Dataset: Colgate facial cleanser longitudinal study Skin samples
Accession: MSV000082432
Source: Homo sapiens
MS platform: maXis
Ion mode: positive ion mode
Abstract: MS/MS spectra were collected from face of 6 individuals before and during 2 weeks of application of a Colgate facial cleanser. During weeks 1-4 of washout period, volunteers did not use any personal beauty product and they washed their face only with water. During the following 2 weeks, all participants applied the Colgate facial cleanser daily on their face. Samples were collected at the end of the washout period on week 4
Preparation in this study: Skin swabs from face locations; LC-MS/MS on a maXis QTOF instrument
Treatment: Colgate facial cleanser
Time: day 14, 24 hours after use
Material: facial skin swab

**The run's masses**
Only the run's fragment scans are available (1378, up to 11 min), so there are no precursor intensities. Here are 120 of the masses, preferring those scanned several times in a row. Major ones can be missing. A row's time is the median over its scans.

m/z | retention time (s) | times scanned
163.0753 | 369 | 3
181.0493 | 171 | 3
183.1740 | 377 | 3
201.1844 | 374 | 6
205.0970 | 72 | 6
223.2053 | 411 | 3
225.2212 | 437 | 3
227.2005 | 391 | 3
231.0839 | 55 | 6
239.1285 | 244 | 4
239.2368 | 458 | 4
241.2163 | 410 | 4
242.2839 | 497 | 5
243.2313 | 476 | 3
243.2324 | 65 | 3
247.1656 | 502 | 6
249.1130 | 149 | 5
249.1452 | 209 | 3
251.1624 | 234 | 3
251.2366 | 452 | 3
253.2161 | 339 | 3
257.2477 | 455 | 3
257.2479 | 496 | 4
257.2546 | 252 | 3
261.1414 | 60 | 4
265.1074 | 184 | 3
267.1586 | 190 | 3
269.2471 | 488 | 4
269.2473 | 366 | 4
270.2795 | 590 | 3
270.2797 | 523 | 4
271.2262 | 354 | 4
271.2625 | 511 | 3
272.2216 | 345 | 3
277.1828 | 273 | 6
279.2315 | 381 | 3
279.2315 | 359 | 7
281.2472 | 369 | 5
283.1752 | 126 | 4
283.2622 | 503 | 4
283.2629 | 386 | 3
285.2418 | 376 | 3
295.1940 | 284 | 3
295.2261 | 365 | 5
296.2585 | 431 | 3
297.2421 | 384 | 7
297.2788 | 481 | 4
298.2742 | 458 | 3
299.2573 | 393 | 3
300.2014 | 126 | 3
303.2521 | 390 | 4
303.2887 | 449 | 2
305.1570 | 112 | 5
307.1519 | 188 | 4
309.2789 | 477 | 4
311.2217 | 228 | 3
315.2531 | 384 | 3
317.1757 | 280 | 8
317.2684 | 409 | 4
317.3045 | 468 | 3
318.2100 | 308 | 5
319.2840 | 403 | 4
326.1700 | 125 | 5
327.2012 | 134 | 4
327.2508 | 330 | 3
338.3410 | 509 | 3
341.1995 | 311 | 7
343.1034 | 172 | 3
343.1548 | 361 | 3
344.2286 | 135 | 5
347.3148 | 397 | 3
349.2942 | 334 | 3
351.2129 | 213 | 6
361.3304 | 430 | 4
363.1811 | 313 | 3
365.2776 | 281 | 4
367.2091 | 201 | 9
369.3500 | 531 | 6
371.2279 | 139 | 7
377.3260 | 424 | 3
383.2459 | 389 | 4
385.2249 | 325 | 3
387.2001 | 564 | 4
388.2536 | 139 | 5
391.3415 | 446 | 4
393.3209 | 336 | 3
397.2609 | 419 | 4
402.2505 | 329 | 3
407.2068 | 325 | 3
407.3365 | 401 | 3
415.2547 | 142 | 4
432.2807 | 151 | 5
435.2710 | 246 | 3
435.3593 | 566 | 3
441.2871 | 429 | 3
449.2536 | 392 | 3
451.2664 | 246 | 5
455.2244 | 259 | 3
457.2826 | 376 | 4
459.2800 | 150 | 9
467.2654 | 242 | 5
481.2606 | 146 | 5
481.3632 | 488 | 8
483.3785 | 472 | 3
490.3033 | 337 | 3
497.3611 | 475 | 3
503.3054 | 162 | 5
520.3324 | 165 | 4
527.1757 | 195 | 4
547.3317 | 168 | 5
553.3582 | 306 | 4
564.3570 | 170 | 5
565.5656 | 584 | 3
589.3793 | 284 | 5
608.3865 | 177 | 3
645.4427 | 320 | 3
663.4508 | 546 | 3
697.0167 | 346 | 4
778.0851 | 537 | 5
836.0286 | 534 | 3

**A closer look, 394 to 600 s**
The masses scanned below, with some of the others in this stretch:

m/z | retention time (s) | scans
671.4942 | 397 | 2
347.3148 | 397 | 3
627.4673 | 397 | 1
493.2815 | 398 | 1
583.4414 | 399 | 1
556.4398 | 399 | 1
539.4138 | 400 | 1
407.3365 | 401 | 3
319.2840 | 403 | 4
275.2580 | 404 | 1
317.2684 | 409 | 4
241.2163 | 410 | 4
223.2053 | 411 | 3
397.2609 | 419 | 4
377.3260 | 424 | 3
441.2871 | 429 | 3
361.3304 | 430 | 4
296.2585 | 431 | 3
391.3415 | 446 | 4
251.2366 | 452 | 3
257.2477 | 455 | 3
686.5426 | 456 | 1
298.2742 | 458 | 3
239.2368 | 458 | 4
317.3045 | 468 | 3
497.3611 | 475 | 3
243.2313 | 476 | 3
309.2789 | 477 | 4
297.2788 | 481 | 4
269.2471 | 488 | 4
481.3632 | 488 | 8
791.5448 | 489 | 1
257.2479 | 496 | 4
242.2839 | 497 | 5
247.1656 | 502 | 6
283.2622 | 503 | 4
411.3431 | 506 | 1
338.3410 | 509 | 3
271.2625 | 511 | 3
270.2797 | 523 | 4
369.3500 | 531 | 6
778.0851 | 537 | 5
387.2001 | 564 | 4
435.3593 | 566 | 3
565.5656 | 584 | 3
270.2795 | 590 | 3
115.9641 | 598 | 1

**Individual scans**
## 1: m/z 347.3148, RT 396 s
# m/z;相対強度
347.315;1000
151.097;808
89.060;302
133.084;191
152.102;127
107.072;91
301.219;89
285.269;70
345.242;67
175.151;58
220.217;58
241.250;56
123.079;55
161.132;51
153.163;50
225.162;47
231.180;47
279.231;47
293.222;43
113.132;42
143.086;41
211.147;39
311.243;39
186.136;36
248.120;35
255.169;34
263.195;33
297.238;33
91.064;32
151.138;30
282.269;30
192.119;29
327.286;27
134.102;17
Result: C20H43O4+; most likely C20H42O4 as [M+H]+. No structure assigned. Class: Organooxygen compounds.
Chance of each structure for C20H42O4 [M+H]+: 2-[2-(2-tetradecoxyethoxy)ethoxy]ethanol, CCCCCCCCCCCCCCOCCOCCOCCO, p=0.38; 2-[2-(2-tetradecan-7-yloxyethoxy)ethoxy]ethanol, CCCCCCCC(CCCCCC)OCCOCCOCCO, p=0.03; other, p=0.59
Peak assignments: m/z 113.132 C8H17+; m/z 123.079 C8H11O+; m/z 151.097 C6H15O4+; m/z 153.163 C11H21+; m/z 161.132 C12H17+; m/z 347.315 C20H43O4+ precursor

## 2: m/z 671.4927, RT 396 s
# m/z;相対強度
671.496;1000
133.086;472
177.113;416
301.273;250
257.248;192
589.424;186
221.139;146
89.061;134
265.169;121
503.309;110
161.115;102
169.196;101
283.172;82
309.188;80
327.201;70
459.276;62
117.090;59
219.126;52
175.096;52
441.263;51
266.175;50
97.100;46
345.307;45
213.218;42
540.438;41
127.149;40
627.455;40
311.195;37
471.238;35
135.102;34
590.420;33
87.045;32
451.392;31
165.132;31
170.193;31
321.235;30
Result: C34H71O12+; most likely C34H70O12 as [M+H]+. No structure assigned. Class: Organooxygen compounds.
Chance of each structure for C34H70O12 [M+H]+: CCCCCCCCCCCCOCCOCCOCCOCCOCCOCCOCCOCCOCCOCCOCCO, p=0.48; CCCCCCCCCOCCOCCOCCOCCOCCOCCOCCOCCOCCOCCOCCOCCC, p=0.08; CCCCCCCOCCOCCOCCOCCOCCOCCOCCOCCOCCOCCOCCOCCCCC, p=0.03; other, p=0.41
Peak assignments: m/z 87.045 C4H7O2+; m/z 97.100 C7H13+; m/z 117.090 C6H13O2+; m/z 127.149 C9H19+; m/z 133.086 C6H13O3+; m/z 135.102 C6H15O3+; m/z 169.196 C12H25+; m/z 175.096 C8H15O4+; m/z 177.113 C8H17O4+; m/z 221.139 C10H21O5+; m/z 257.248 C16H33O2+; m/z 301.273 C18H37O3+; m/z 309.188 C14H29O7+; m/z 327.201 C14H31O8+; m/z 459.276 C20H43O11+; m/z 503.309 C22H47O12+; m/z 671.496 C34H71O12+ precursor

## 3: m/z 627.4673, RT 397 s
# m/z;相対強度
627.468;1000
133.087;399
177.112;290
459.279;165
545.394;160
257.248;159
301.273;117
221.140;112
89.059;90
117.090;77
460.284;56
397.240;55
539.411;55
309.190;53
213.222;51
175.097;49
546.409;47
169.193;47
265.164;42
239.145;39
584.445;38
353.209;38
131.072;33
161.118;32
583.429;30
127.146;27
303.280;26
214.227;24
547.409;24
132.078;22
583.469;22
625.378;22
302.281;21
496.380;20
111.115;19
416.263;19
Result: C32H67O11+; most likely C32H66O11 as [M+H]+. No structure assigned. Class: Organooxygen compounds.
Chance of each structure for C32H66O11 [M+H]+: CCCCCCCCCCCCOCCOCCOCCOCCOCCOCCOCCOCCOCCOCCO, p=0.38; other, p=0.62
Peak assignments: m/z 89.059 C4H9O2+; m/z 117.090 C6H13O2+; m/z 133.087 C6H13O3+; m/z 161.118 C8H17O3+; m/z 175.097 C8H15O4+; m/z 177.112 C8H17O4+; m/z 213.222 C14H29O+; m/z 221.140 C10H21O5+; m/z 257.248 C16H33O2+; m/z 265.164 C12H25O6+; m/z 301.273 C18H37O3+; m/z 309.190 C14H29O7+; m/z 397.240 C18H37O9+; m/z 459.279 C20H43O11+; m/z 539.411 C28H59O9+; m/z 627.468 C32H67O11+ precursor

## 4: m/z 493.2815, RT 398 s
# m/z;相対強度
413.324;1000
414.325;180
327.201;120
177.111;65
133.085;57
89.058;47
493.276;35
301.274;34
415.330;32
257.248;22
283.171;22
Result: [M+Na]+ of C22H46O8S; probably CCCCCCCCCCCCCCOCCOCCOCCOCCOS(=O)(=O)O or a near isomer. Class: Organic sulfuric acids and derivatives.
Peak assignments: m/z 89.058 C4H9O2+; m/z 133.085 C6H13O3+; m/z 177.111 C8H17O4+; m/z 327.201 C14H31O8+; m/z 413.324 C22H46NaO5+; m/z 493.276 C22H46NaO8S+ precursor

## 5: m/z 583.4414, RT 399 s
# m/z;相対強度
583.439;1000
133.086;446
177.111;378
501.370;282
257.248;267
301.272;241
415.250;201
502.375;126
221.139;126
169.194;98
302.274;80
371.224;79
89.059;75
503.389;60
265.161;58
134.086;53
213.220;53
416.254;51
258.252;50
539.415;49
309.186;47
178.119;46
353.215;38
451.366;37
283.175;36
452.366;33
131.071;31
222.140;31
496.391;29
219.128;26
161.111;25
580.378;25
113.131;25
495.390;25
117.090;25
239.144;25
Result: [M+H]+ of C30H62O10; a weak lead is Polidocanol, CCCCCCCCCCCCOCCOCCOCCOCCOCCOCCOCCOCCOCCO or something close to it. Class: Organooxygen compounds.
Peak assignments: m/z 89.059 C4H9O2+; m/z 113.131 C8H17+; m/z 117.090 C6H13O2+; m/z 131.071 C6H11O3+; m/z 133.086 C6H13O3+; m/z 169.194 C12H25+; m/z 177.111 C8H17O4+; m/z 213.220 C14H29O+; m/z 221.139 C10H21O5+; m/z 239.144 C17H19O+; m/z 257.248 C16H33O2+; m/z 283.175 C12H27O7+; m/z 301.272 C18H37O3+; m/z 353.215 C16H33O8+; m/z 371.224 C16H35O9+; m/z 415.250 C18H39O10+; m/z 451.366 C24H51O7+; m/z 495.390 C26H55O8+; m/z 539.415 C28H59O9+; m/z 583.439 C30H63O10+ precursor

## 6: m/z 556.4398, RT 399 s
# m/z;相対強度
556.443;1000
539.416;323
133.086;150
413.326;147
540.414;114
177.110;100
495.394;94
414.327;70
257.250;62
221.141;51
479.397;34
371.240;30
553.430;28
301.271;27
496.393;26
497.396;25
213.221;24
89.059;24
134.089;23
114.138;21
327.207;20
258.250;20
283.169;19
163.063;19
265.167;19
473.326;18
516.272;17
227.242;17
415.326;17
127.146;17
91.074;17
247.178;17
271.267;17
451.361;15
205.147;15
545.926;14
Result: Best ion formula, uncertain: C28H62NO9+.
Peak assignments: m/z 89.059 C4H9O2+; m/z 133.086 C6H13O3+; m/z 213.221 C14H29O+; m/z 301.271 C18H37O3+; m/z 451.361 C24H51O7+; m/z 479.397 C26H55O7+; m/z 539.416 C28H59O9+; m/z 540.414 C27H58NO9+

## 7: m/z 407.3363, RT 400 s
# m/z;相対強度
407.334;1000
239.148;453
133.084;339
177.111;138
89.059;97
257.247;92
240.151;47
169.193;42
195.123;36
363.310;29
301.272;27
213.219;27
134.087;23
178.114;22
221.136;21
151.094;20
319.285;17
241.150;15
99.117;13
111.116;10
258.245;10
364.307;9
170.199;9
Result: [M+H]+ of C22H46O6; a weak lead is Laureth-5, CCCCCCCCCCCCOCCOCCOCCOCCOCCO or something close to it. Class: Organooxygen compounds.
Peak assignments: m/z 195.123 C8H19O5+; m/z 239.148 C10H23O6+; m/z 257.247 C16H33O2+; m/z 301.272 C18H37O3+; m/z 363.310 C20H43O5+; m/z 407.334 C22H47O6+ precursor

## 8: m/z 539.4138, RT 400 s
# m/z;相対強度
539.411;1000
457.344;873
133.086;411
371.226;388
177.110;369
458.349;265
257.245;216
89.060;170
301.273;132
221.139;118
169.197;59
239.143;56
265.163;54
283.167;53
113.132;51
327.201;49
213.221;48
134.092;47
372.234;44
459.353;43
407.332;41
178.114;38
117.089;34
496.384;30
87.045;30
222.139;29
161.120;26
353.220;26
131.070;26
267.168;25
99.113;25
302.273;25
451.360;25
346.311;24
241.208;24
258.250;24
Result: C28H59O9+; most likely C28H58O9 as [M+H]+. No structure assigned. Class: Organooxygen compounds.
Chance of each structure for C28H58O9 [M+H]+: Octaethylene glycol monododecyl ether, CCCCCCCCCCCCOCCOCCOCCOCCOCCOCCOCCOCCO, p=0.34; other, p=0.66
Peak assignments: m/z 89.060 C4H9O2+; m/z 113.132 C8H17+; m/z 133.086 C6H13O3+; m/z 177.110 C8H17O4+; m/z 213.221 C14H29O+; m/z 221.139 C10H21O5+; m/z 239.143 C17H19O+; m/z 265.163 C12H25O6+; m/z 301.273 C18H37O3+; m/z 327.201 C14H31O8+; m/z 371.226 C16H35O9+; m/z 539.411 C28H59O9+ precursor

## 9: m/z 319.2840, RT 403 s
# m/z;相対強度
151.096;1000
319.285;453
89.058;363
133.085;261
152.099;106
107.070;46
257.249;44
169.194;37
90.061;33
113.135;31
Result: C18H39O4+; most likely C18H38O4 as [M+H]+. No structure assigned. Class: Organooxygen compounds.
Peak assignments: m/z 107.070 C4H11O3+; m/z 151.096 C6H15O4+; m/z 319.285 C18H39O4+ precursor

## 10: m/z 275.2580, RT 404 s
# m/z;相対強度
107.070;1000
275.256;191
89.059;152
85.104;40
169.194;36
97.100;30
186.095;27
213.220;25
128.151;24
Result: [M+H]+ of C16H34O3; probably 2-(2-dodecoxyethoxy)ethanol, CCCCCCCCCCCCOCCOCCO or a near isomer. Class: Organooxygen compounds.
Peak assignments: m/z 107.070 C4H11O3+; m/z 275.256 C16H35O3+ precursor

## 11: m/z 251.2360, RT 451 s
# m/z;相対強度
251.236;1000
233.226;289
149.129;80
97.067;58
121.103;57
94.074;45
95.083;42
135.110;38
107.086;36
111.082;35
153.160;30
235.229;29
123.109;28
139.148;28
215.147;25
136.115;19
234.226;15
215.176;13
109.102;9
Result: Ion formula C17H31O+; adduct and structure open.

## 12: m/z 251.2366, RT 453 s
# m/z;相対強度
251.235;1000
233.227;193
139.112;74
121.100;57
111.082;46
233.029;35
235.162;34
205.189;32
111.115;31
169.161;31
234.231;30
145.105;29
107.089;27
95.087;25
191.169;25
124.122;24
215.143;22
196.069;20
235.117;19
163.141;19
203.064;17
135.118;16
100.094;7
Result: C17H31O+; most likely C17H30O as [M+H]+. No structure assigned.

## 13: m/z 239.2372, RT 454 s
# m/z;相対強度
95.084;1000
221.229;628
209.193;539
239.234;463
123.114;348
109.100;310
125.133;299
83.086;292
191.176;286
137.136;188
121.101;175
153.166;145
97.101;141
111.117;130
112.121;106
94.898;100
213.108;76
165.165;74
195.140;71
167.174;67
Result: Ion formula C16H31O+; adduct and structure open. This scan alone may not settle the call.

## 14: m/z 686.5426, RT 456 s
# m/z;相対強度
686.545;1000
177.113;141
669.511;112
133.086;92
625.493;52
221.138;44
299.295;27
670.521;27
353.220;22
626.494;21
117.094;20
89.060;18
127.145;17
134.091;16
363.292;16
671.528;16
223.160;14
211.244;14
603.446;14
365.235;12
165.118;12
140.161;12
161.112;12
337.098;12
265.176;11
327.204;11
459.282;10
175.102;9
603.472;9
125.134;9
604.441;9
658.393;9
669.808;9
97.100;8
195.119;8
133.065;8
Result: Best ion formula, uncertain: C35H76NO11+.
Peak assignments: m/z 89.060 C4H9O2+; m/z 97.100 C7H13+; m/z 133.065 C9H9O+; m/z 133.086 C6H13O3+; m/z 221.138 C10H21O5+; m/z 299.295 C19H39O2+; m/z 459.282 C20H43O11+; m/z 625.493 C33H69O10+; m/z 669.511 C35H73O11+; m/z 686.545 C35H76NO11+ precursor

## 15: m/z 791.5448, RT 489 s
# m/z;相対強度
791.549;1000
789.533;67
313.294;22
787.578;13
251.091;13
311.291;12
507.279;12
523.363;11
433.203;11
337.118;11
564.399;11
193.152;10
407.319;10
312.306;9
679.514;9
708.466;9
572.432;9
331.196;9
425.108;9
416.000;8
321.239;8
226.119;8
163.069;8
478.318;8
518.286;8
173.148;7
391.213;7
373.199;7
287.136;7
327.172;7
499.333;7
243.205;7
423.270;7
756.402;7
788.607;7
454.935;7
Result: Best ion formula, uncertain: C40H80NaO13+. Another ion of the same compound would help confirm this.

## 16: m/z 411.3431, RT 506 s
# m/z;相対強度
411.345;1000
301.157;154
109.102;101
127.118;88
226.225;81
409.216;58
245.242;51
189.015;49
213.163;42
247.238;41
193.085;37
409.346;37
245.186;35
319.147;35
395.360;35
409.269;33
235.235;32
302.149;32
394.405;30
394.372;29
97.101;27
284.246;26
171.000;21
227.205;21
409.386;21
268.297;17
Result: Low-mass fragments fit 109.102 C8H13+, 97.101 C7H13+. No confident formula. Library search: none.

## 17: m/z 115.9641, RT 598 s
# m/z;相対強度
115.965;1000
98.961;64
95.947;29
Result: Reads as inorganic or metal-containing ion.

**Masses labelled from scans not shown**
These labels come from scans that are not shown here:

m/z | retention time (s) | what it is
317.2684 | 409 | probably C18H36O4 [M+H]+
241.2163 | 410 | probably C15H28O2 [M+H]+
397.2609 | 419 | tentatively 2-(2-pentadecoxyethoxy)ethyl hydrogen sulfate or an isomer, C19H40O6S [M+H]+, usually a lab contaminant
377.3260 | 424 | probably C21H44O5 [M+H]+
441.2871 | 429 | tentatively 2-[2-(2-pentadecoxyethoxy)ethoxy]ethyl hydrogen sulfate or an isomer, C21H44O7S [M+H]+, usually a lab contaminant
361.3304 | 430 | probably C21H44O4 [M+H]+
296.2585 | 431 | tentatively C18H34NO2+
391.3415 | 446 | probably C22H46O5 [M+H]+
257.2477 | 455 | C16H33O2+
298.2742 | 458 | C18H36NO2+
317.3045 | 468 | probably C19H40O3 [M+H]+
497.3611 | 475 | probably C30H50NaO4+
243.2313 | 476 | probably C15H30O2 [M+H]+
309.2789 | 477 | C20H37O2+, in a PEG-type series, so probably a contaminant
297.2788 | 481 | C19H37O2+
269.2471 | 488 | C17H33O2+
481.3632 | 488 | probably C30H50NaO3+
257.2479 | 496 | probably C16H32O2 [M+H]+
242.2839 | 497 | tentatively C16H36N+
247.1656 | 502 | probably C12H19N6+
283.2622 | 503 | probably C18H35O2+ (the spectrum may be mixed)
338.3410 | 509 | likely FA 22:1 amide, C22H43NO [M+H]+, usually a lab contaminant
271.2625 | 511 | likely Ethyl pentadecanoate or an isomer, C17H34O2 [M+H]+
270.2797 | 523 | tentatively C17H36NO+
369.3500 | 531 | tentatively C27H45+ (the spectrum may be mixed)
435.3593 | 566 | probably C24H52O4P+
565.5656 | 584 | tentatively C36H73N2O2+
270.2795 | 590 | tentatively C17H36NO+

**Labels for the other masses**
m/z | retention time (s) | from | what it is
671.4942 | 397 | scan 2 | probably C34H70O12 [M+H]+
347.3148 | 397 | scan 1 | probably C20H42O4 [M+H]+
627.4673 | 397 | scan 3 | probably C32H66O11 [M+H]+
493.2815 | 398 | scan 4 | likely CCCCCCCCCCCCCCOCCOCCOCCOCCOS(=O)(=O)O or an isomer, C22H46O8S [M+Na]+, usually a lab contaminant
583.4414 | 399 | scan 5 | tentatively Polidocanol or an isomer, C30H62O10 [M+H]+, usually a lab contaminant
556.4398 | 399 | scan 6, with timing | probably [M+NH4]+ of the molecule that gives 539.4138 (C28H58O9)
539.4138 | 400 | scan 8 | probably C28H58O9 [M+H]+
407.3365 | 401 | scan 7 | tentatively Laureth-5 or an isomer, C22H46O6 [M+H]+, usually a lab contaminant
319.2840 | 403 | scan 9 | probably C18H38O4 [M+H]+
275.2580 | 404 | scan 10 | likely 2-(2-dodecoxyethoxy)ethanol or an isomer, C16H34O3 [M+H]+, usually a lab contaminant
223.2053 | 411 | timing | probably [M+H-H2O]+ of the molecule that gives 241.2163 (C15H28O2)
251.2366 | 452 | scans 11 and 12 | probably C17H30O [M+H]+
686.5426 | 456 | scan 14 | tentatively C35H76NO11+
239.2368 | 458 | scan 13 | probably C16H31O+
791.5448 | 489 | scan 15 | tentatively C40H80NaO13+
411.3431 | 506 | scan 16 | unlabelled
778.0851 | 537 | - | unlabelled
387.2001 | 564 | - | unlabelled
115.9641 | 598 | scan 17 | probably an inorganic or metal-containing ion

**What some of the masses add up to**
- At 400 s, 2 masses probably come from one molecule, C28H58O9: 539.4138 [M+H]+ and 556.4398 [M+NH4]+.
- At 410 s, 2 masses probably come from one molecule, C15H28O2: 241.2163 [M+H]+ and 223.2053 [M+H-H2O]+.